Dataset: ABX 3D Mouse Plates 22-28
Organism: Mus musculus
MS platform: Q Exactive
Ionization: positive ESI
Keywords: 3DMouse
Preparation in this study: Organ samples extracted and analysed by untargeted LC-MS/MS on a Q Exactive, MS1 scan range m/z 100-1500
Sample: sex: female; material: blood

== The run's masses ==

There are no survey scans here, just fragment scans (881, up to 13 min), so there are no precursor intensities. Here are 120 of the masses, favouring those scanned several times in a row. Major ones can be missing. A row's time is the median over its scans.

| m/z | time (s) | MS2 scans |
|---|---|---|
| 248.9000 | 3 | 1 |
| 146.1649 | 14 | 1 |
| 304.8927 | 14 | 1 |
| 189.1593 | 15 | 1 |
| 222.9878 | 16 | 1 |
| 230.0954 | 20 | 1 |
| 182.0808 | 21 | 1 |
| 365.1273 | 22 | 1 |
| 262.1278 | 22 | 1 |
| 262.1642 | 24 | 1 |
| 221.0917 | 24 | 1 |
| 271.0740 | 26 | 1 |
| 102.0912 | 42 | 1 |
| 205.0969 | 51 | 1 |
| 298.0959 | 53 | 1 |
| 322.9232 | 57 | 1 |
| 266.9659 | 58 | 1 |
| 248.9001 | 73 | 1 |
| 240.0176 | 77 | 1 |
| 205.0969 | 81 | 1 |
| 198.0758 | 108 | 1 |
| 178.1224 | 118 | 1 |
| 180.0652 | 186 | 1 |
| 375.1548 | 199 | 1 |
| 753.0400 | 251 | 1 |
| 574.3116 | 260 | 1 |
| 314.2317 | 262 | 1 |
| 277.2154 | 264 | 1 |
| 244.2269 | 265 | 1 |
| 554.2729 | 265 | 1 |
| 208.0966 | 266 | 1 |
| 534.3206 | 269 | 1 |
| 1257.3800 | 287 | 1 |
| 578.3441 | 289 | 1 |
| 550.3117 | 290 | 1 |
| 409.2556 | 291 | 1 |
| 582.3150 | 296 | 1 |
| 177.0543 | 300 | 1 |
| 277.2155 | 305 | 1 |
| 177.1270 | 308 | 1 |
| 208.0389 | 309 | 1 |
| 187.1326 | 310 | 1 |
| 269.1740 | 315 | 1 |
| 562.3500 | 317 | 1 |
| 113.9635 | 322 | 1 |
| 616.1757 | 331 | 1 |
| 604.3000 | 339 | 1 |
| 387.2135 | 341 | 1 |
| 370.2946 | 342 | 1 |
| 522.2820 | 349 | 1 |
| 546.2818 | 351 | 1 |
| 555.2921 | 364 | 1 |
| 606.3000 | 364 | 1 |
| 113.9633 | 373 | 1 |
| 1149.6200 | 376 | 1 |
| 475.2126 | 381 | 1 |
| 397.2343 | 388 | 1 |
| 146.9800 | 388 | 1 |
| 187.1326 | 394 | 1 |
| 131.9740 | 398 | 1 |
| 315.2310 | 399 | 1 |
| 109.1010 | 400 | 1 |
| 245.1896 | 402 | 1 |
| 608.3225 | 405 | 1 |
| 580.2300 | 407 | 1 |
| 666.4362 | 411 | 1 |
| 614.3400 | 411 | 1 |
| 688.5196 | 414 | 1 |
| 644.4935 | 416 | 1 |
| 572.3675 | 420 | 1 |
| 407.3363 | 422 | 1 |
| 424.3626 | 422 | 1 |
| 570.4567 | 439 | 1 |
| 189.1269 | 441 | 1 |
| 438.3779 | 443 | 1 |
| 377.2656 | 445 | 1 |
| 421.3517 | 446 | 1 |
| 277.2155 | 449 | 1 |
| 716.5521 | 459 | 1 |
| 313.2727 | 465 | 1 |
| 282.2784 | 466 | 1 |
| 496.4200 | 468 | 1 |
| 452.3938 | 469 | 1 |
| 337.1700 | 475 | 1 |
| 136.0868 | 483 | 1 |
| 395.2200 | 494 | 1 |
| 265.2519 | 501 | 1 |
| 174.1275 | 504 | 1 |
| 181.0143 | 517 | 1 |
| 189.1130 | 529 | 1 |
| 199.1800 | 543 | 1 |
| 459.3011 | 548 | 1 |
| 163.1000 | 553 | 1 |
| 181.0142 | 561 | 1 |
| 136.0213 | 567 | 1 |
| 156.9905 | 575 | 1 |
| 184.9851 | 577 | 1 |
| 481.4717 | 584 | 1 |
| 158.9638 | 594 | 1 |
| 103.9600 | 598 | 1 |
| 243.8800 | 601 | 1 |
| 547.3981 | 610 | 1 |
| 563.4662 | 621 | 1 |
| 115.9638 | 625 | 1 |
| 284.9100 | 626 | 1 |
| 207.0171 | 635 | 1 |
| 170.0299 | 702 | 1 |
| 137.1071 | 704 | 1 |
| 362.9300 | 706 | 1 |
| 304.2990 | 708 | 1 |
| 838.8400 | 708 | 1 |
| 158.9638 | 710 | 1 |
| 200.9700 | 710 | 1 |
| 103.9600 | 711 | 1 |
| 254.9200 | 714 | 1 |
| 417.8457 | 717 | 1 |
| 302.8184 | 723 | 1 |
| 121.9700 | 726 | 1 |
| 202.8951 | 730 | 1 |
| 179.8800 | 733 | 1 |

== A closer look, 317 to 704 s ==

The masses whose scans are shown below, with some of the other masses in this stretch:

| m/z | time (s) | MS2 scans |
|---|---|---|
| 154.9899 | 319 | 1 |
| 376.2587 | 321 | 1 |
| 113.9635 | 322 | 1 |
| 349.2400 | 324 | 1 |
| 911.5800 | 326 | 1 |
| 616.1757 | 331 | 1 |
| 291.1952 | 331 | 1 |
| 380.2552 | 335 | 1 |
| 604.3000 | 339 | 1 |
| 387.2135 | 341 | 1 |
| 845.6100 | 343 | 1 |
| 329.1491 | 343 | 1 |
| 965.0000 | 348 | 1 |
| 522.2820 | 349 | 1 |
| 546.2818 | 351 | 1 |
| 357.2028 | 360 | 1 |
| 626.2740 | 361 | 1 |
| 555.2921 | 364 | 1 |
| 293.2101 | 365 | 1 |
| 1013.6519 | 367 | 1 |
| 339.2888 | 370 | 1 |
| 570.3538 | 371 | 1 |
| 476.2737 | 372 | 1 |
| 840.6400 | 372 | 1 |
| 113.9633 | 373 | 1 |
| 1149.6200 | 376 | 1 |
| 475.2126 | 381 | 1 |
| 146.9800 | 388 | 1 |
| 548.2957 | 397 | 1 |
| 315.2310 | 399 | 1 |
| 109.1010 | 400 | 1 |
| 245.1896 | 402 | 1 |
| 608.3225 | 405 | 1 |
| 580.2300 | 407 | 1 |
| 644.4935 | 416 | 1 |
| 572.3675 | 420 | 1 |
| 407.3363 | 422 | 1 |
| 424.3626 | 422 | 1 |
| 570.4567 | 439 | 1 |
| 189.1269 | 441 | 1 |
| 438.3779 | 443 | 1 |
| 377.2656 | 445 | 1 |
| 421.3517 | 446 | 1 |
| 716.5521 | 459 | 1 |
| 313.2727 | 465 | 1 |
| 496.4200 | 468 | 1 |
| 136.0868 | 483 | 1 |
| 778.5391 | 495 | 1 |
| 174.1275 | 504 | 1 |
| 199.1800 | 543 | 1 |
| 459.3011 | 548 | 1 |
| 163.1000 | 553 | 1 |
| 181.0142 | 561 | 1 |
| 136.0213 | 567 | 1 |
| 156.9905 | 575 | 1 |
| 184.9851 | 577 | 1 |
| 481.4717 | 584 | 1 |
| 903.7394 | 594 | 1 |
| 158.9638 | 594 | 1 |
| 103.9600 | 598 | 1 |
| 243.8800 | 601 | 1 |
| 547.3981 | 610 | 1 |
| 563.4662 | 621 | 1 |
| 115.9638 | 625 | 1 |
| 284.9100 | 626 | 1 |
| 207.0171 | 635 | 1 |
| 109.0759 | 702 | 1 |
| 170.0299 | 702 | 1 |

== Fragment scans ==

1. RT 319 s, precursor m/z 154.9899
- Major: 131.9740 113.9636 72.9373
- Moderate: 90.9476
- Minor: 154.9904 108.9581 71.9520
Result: Reads as inorganic or metal-containing ion. (p = 0.80)

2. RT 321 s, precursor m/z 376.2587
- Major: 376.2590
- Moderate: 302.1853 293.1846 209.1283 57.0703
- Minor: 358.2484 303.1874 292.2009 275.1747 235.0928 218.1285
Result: Likely CC(C)(C)C(=O)Nc1cc(NC(=O)C(C)(C)C)cc(NC(=O)C(C)(C)C)c1 (C21H33N3O3, [M+H]+). (p = 0.76). Likely class: Benzene and substituted derivatives.
Ranked candidates for C21H33N3O3 [M+H]+: CC(C)(C)C(=O)Nc1cc(NC(=O)C(C)(C)C)cc(NC(=O)C(C)(C)C)c1 (76%); not listed (24%)
Peaks: 57.0703: C4H9+ from *C(C)(C)C; 209.1283: C11H17N2O2+; 218.1285: C12H16N3O+; 275.1747: C16H23N2O2+ from *c1cc(NC(=O)C(C)(C)C)cc(NC(=O)C(C)(C)C)c1; 292.2009: C16H26N3O2+ from *Nc1cc(NC(=O)C(C)(C)C)cc(NC(=O)C(C)(C)C)c1; 293.1846: C16H25N2O3+ loss of C5H9N; 302.1853: C17H24N3O2+ loss of C4H10O; 358.2484: C21H32N3O2+ loss of H2O; 376.2590: C21H34N3O3+ (precursor)

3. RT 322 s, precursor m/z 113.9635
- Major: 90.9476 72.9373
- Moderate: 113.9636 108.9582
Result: Reads as iron adduct ion (FeC2H4NO+). (p = 0.97)

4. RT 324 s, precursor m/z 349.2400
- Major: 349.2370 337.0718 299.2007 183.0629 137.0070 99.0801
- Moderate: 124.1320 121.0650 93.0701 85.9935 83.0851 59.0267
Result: By mass alone: 121.0650 C8H9O+, 99.0801 C6H11O+, 93.0701 C7H9+, 83.0851 C6H11+.

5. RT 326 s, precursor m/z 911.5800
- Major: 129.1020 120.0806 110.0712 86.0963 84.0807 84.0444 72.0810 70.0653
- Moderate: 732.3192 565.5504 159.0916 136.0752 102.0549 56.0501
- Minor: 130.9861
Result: By mass alone: 159.0916 C10H11N2+, 129.1020 C6H13N2O+, 120.0806 C8H10N+, 110.0712 C5H8N3+, 102.0549 C4H8NO2+, 86.0963 C5H12N+, 84.0807 C5H10N+, 84.0444 C4H6NO+, 72.0810 C4H10N+, 70.0653 C4H8N+.

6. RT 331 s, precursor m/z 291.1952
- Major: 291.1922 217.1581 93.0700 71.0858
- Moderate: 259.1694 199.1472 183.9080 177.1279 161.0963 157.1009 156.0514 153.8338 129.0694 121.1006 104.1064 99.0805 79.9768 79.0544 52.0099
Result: Mass differences fit CH4O to 259.1694. By mass alone: 157.1009 C12H13+, 129.0694 C10H9+, 121.1006 C9H13+, 104.1064 C5H14NO+, 99.0805 C6H11O+, 93.0700 C7H9+, 79.0544 C6H7+, 71.0858 C5H11+.

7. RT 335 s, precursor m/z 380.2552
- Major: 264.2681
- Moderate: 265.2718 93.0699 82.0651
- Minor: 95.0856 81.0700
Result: Lipid SPBP 18:1;O2 (C18H38NO5P, [M+H]+), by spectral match. The places of the oxygens and of any double bond are not determined. Belongs to sphingoid base phosphate.
Peaks: 81.0700: C6H9+; 82.0651: C5H8N+; 93.0699: C7H9+; 95.0856: C7H11+

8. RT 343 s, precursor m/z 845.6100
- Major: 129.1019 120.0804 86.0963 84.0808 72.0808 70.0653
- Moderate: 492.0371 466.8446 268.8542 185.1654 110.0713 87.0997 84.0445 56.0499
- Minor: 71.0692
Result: By mass alone: 129.1019 C6H13N2O+, 120.0804 C8H10N+, 110.0713 C5H8N3+, 86.0963 C5H12N+, 84.0808 C5H10N+, 84.0445 C4H6NO+, 72.0808 C4H10N+, 70.0653 C4H8N+, 56.0499 C3H6N+.

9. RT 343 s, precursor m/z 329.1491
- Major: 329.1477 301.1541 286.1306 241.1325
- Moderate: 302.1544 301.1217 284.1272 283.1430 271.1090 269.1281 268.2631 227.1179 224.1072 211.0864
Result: Likely formula C18H20N2O4 ([M+H]+, ion C18H21N2O4+). (p = 0.82).
Ranked candidates for C18H20N2O4 [M+H]+: C=CC1=C(C)C(=Cc2[nH]c(C=O)c(CCC(=O)OC)c2C)NC1=O (7%); C=CC1=C(C)C(=O)NC1=Cc1[nH]c(C=O)c(CCC(=O)OC)c1C (6%); CCC1=C(C)C(=O)n2c1cc1c(C)c(CCC(=O)O)c(C)n1c2=O (4%); CCC1=C(C)C(=O)n2c1cc1c(C)c(CC(=O)OC)c(C)n1c2=O (3%); CCC1=C2CCc3c([nH]c(C=O)c3CCC(=O)OC)C=C2NC1=O (3%); not listed (77%)
Peaks: 211.0864: C13H11N2O+; 224.1072: C15H14NO+; 227.1179: C14H15N2O+; 241.1325: C15H17N2O+ loss of C3H4O3; 269.1281: C16H17N2O2+ loss of C2H4O2; 283.1430: C17H19N2O2+ loss of CH2O2; 284.1272: C17H18NO3+ loss of CH3NO; 286.1306: C16H18N2O3+•; 301.1541: C17H21N2O3+ loss of CO; 329.1477: C18H21N2O4+ (precursor)

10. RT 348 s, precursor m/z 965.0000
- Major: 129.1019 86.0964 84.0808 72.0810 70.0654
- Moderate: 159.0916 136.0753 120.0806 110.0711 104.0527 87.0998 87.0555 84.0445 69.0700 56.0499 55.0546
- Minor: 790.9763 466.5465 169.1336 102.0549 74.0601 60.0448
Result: By mass alone: 159.0916 C10H11N2+, 136.0753 C8H10NO+, 129.1019 C6H13N2O+, 120.0806 C8H10N+, 110.0711 C5H8N3+, 87.0555 C3H7N2O+, 86.0964 C5H12N+, 84.0808 C5H10N+, 84.0445 C4H6NO+, 72.0810 C4H10N+, 70.0654 C4H8N+, 69.0700 C5H9+, 56.0499 C3H6N+, 55.0546 C4H7+.

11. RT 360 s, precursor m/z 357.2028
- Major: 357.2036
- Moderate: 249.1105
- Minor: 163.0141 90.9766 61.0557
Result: The ion is C20H30NaO4+. (p = 0.91).
Peaks: 249.1105: C12H18NaO4+; 357.2036: C20H30NaO4+ (precursor)

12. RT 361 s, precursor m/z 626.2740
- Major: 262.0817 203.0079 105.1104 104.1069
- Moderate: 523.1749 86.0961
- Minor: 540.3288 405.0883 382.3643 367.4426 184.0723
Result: By mass alone: 104.1069 C5H14NO+, 86.0961 C5H12N+.

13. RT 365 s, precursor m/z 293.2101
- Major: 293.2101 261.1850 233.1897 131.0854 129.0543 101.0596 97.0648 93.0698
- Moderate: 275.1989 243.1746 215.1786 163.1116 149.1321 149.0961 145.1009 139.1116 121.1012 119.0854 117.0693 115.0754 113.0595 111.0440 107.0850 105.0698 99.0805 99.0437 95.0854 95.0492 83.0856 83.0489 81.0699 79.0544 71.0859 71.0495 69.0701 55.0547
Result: The ion is C18H29O3+. (p = 0.99).
Peaks: 55.0547: C4H7+; 69.0701: C5H9+; 71.0495: C4H7O+; 71.0859: C5H11+; 79.0544: C6H7+; 81.0699: C6H9+; 83.0489: C5H7O+; 83.0856: C6H11+; 93.0698: C7H9+; 95.0492: C6H7O+; 95.0854: C7H11+; 97.0648: C6H9O+; 99.0437: C5H7O2+; 99.0805: C6H11O+; 101.0596: C5H9O2+; 105.0698: C8H9+; 107.0850: C8H11+; 111.0440: C6H7O2+; 113.0595: C6H9O2+; 115.0754: C6H11O2+; 117.0693: C9H9+; 119.0854: C9H11+; 121.1012: C9H13+; 129.0543: C6H9O3+; 131.0854: C10H11+; 139.1116: C9H15O+; 145.1009: C11H13+; 149.0961: C10H13O+; 149.1321: C11H17+; 163.1116: C11H15O+; 215.1786: C16H23+ loss of C2H6O3; 233.1897: C16H25O+ loss of C2H4O2; 243.1746: C17H23O+; 261.1850: C17H25O2+ loss of CH4O; 293.2101: C18H29O3+ (precursor)

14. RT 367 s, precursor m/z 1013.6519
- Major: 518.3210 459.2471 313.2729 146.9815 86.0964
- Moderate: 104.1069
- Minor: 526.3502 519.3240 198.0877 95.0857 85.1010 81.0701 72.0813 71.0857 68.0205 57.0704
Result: The ion is C48H100N2NaO14P2+. (p = 0.99). Likely class: Glycerophospholipids.
Peaks: 86.0964: C5H12N+; 104.1069: C5H14NO+; 146.9815: C2H5NaO4P+; 518.3210: C24H50NNaO7P+

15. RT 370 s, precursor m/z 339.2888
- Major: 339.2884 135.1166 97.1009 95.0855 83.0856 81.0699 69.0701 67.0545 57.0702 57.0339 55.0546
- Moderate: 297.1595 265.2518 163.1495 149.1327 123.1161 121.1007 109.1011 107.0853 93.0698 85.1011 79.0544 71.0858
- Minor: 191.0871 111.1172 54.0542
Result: Likely formula C21H40O4 ([M+H-H2O]+, ion C21H39O3+). (p = 0.98). Likely class: Glycerolipids.
Peaks: 55.0546: C4H7+; 57.0339: C3H5O+; 57.0702: C4H9+; 67.0545: C5H7+; 69.0701: C5H9+; 71.0858: C5H11+; 79.0544: C6H7+; 81.0699: C6H9+; 83.0856: C6H11+; 85.1011: C6H13+; 93.0698: C7H9+; 95.0855: C7H11+; 97.1009: C7H13+; 107.0853: C8H11+; 109.1011: C8H13+; 111.1172: C8H15+; 121.1007: C9H13+; 123.1161: C9H15+; 135.1166: C10H15+; 149.1327: C11H17+; 265.2518: C18H33O+ loss of C3H6O2; 339.2884: C21H39O3+ (precursor)

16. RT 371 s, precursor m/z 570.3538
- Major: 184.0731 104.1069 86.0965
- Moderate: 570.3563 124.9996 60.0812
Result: Level 3: LPC 22:5 | C30H52NO7P | [M+H]+.
Peaks: 60.0812: C3H10N+; 86.0965: C5H12N+; 104.1069: C5H14NO+; 124.9996: C2H6O4P+; 184.0731: C5H15NO4P+; 570.3563: C30H53NO7P+ (precursor)

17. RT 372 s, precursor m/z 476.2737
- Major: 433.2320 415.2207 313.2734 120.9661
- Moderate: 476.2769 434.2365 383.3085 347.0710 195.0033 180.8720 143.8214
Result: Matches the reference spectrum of LPE 16:0: C21H44NO7P, ion [M+Na]+. Belongs to lysophosphatidylethanolamine.
Peaks: 195.0033: C3H9NaO6P+; 313.2734: C19H37O3+; 415.2207: C19H37NaO6P+ loss of C2H7NO; 433.2320: C19H39NaO7P+ loss of C2H5N; 476.2769: C21H44NNaO7P+ (precursor)

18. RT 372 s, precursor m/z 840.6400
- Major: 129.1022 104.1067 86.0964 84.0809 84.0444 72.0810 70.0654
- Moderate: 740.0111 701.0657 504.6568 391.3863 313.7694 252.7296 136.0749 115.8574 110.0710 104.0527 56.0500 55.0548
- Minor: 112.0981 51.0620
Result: By mass alone: 129.1022 C6H13N2O+, 110.0710 C5H8N3+, 104.1067 C5H14NO+, 86.0964 C5H12N+, 84.0809 C5H10N+, 84.0444 C4H6NO+, 72.0810 C4H10N+, 70.0654 C4H8N+, 56.0500 C3H6N+, 55.0548 C4H7+.

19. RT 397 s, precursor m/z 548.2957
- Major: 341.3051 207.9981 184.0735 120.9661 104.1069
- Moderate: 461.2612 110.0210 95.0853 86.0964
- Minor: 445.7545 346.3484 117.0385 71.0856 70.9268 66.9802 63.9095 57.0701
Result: The ion is C24H48NNaO9P+. (p = 0.97). Likely class: Glycerophospholipids.
Peaks: 57.0701: C4H9+; 86.0964: C5H12N+; 95.0853: C7H11+; 104.1069: C5H14NO+; 110.0210: C3H5NNaO2+; 207.9981: C3H8NNaO6P+; 341.3051: C21H41O3+

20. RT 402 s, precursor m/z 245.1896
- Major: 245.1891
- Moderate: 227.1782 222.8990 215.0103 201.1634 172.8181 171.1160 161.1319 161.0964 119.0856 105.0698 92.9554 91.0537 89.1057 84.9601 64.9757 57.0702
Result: The ion is C17H25O+. (p = 0.94).
Peaks: 57.0702: C4H9+; 91.0537: C7H7+; 105.0698: C8H9+; 119.0856: C9H11+; 161.0964: C11H13O+ loss of C6H12; 161.1319: C12H17+ loss of C5H8O; 171.1160: C13H15+ loss of C4H10O; 201.1634: C15H21+ loss of C2H4O; 245.1891: C17H25O+ (precursor)

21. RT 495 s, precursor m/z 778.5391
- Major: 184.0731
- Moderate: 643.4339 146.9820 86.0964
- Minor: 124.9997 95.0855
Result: Likely formula C44H76NO8P ([M+H]+, ion C44H77NO8P+). (p = 0.96). Likely class: Glycerophospholipids.
Peaks: 86.0964: C5H12N+; 95.0855: C7H11+; 124.9997: C2H6O4P+; 184.0731: C5H15NO4P+; 643.4339: C35H64O8P+

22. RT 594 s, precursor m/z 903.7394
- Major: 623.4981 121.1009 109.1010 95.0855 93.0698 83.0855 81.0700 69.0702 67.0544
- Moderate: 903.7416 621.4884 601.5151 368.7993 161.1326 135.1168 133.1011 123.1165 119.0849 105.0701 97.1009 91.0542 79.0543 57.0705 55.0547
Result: Likely formula C57H100O6 ([M+Na]+, ion C57H100NaO6+). (p = 0.90). Likely class: Glycerolipids.
Peaks: 55.0547: C4H7+; 57.0705: C4H9+; 67.0544: C5H7+; 69.0702: C5H9+; 79.0543: C6H7+; 81.0700: C6H9+; 83.0855: C6H11+; 91.0542: C7H7+; 93.0698: C7H9+; 95.0855: C7H11+; 97.1009: C7H13+; 105.0701: C8H9+; 109.1010: C8H13+; 119.0849: C9H11+; 121.1009: C9H13+; 123.1165: C9H15+; 133.1011: C10H13+; 135.1168: C10H15+; 161.1326: C12H17+; 601.5151: C37H70NaO4+; 621.4884: C41H65O4+; 623.4981: C39H68NaO4+; 903.7416: C57H100NaO6+ (precursor)

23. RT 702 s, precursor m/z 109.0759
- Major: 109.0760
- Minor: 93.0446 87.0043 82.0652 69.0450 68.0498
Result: The ion is C6H9N2+. (p = 1.00).
Peaks: 68.0498: C4H6N+ loss of C2H3N; 69.0450: C3H5N2+ loss of C3H4; 82.0652: C5H8N+ loss of HCN; 93.0446: C5H5N2+ loss of CH4; 109.0760: C6H9N2+ (precursor)

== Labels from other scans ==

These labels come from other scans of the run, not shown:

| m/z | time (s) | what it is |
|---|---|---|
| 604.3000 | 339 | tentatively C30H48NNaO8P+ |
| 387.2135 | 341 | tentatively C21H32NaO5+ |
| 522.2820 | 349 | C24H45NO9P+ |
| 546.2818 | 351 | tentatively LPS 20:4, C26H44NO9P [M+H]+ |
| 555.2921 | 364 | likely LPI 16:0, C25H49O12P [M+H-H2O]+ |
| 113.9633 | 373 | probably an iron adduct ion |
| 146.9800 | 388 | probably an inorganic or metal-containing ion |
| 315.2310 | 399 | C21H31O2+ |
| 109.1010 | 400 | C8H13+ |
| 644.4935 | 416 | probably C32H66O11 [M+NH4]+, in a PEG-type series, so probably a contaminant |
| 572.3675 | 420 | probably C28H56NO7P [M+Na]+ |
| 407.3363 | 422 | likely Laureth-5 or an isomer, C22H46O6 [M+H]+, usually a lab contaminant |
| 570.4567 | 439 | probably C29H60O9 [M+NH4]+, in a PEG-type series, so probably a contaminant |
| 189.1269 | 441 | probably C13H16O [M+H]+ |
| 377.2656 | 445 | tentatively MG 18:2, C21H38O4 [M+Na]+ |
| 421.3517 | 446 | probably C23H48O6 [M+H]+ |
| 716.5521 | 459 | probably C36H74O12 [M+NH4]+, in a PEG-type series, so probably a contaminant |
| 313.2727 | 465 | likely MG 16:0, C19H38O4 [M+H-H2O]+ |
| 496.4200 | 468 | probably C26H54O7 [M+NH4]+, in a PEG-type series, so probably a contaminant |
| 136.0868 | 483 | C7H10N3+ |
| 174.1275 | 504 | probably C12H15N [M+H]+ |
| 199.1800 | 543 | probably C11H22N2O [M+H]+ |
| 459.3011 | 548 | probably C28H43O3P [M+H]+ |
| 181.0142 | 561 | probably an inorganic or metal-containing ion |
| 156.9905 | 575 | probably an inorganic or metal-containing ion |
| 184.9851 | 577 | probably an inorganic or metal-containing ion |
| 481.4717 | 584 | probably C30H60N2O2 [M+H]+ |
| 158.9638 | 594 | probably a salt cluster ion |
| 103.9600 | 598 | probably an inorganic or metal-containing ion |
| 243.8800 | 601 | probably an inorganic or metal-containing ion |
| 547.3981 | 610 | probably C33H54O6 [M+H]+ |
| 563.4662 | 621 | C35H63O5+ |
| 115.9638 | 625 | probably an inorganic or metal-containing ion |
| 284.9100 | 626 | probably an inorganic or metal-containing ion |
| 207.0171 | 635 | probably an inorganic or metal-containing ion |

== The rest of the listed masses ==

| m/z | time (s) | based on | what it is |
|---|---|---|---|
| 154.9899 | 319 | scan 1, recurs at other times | probably an inorganic or metal-containing ion (perhaps background, or a peak's tail) |
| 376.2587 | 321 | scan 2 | likely CC(C)(C)C(=O)Nc1cc(NC(=O)C(C)(C)C)cc(NC(=O)C(C)(C)C)c1, C21H33N3O3 [M+H]+, usually a lab contaminant |
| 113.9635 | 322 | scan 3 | probably an iron adduct ion |
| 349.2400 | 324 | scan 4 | unknown |
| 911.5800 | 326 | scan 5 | unknown |
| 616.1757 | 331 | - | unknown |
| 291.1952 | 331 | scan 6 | unknown |
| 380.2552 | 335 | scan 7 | putatively SPBP 18:1;O2, C18H38NO5P [M+H]+ |
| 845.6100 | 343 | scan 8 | unknown |
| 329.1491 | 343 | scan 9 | probably C18H20N2O4 [M+H]+ |
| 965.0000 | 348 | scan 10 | unknown |
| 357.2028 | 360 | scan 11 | C20H30NaO4+ |
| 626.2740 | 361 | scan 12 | unknown |
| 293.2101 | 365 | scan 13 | C18H29O3+ |
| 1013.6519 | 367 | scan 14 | C48H100N2NaO14P2+ |
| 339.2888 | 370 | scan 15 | probably C21H40O4 [M+H-H2O]+ |
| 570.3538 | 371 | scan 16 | LPC 22:5, C30H52NO7P [M+H]+ |
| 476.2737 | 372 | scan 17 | putatively LPE 16:0, C21H44NO7P [M+Na]+ |
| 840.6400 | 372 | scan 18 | unknown |
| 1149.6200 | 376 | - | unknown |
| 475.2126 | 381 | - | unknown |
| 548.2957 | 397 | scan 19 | C24H48NNaO9P+ |
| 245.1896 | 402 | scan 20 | C17H25O+ |
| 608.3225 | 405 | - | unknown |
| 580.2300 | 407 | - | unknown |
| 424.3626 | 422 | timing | probably [M+NH4]+ of the molecule that gives 407.3363 (likely Laureth-5 or an isomer), usually a lab contaminant |
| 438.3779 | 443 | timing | probably [M+NH4]+ of the molecule that gives 421.3517 (C23H48O6) |
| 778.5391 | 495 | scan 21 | probably C44H76NO8P [M+H]+ |
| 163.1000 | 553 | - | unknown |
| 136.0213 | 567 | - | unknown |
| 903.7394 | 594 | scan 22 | probably C57H100O6 [M+Na]+ |
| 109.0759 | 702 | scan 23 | C6H9N2+ |
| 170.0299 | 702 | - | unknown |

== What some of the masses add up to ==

- At 422 s, 2 masses probably come from one molecule, likely Laureth-5 or an isomer (C22H46O6), usually a lab contaminant: 407.3363 [M+H]+ and 424.3626 [M+NH4]+.
- At 446 s, 2 masses probably come from one molecule, C23H48O6: 421.3517 [M+H]+ and 438.3779 [M+NH4]+.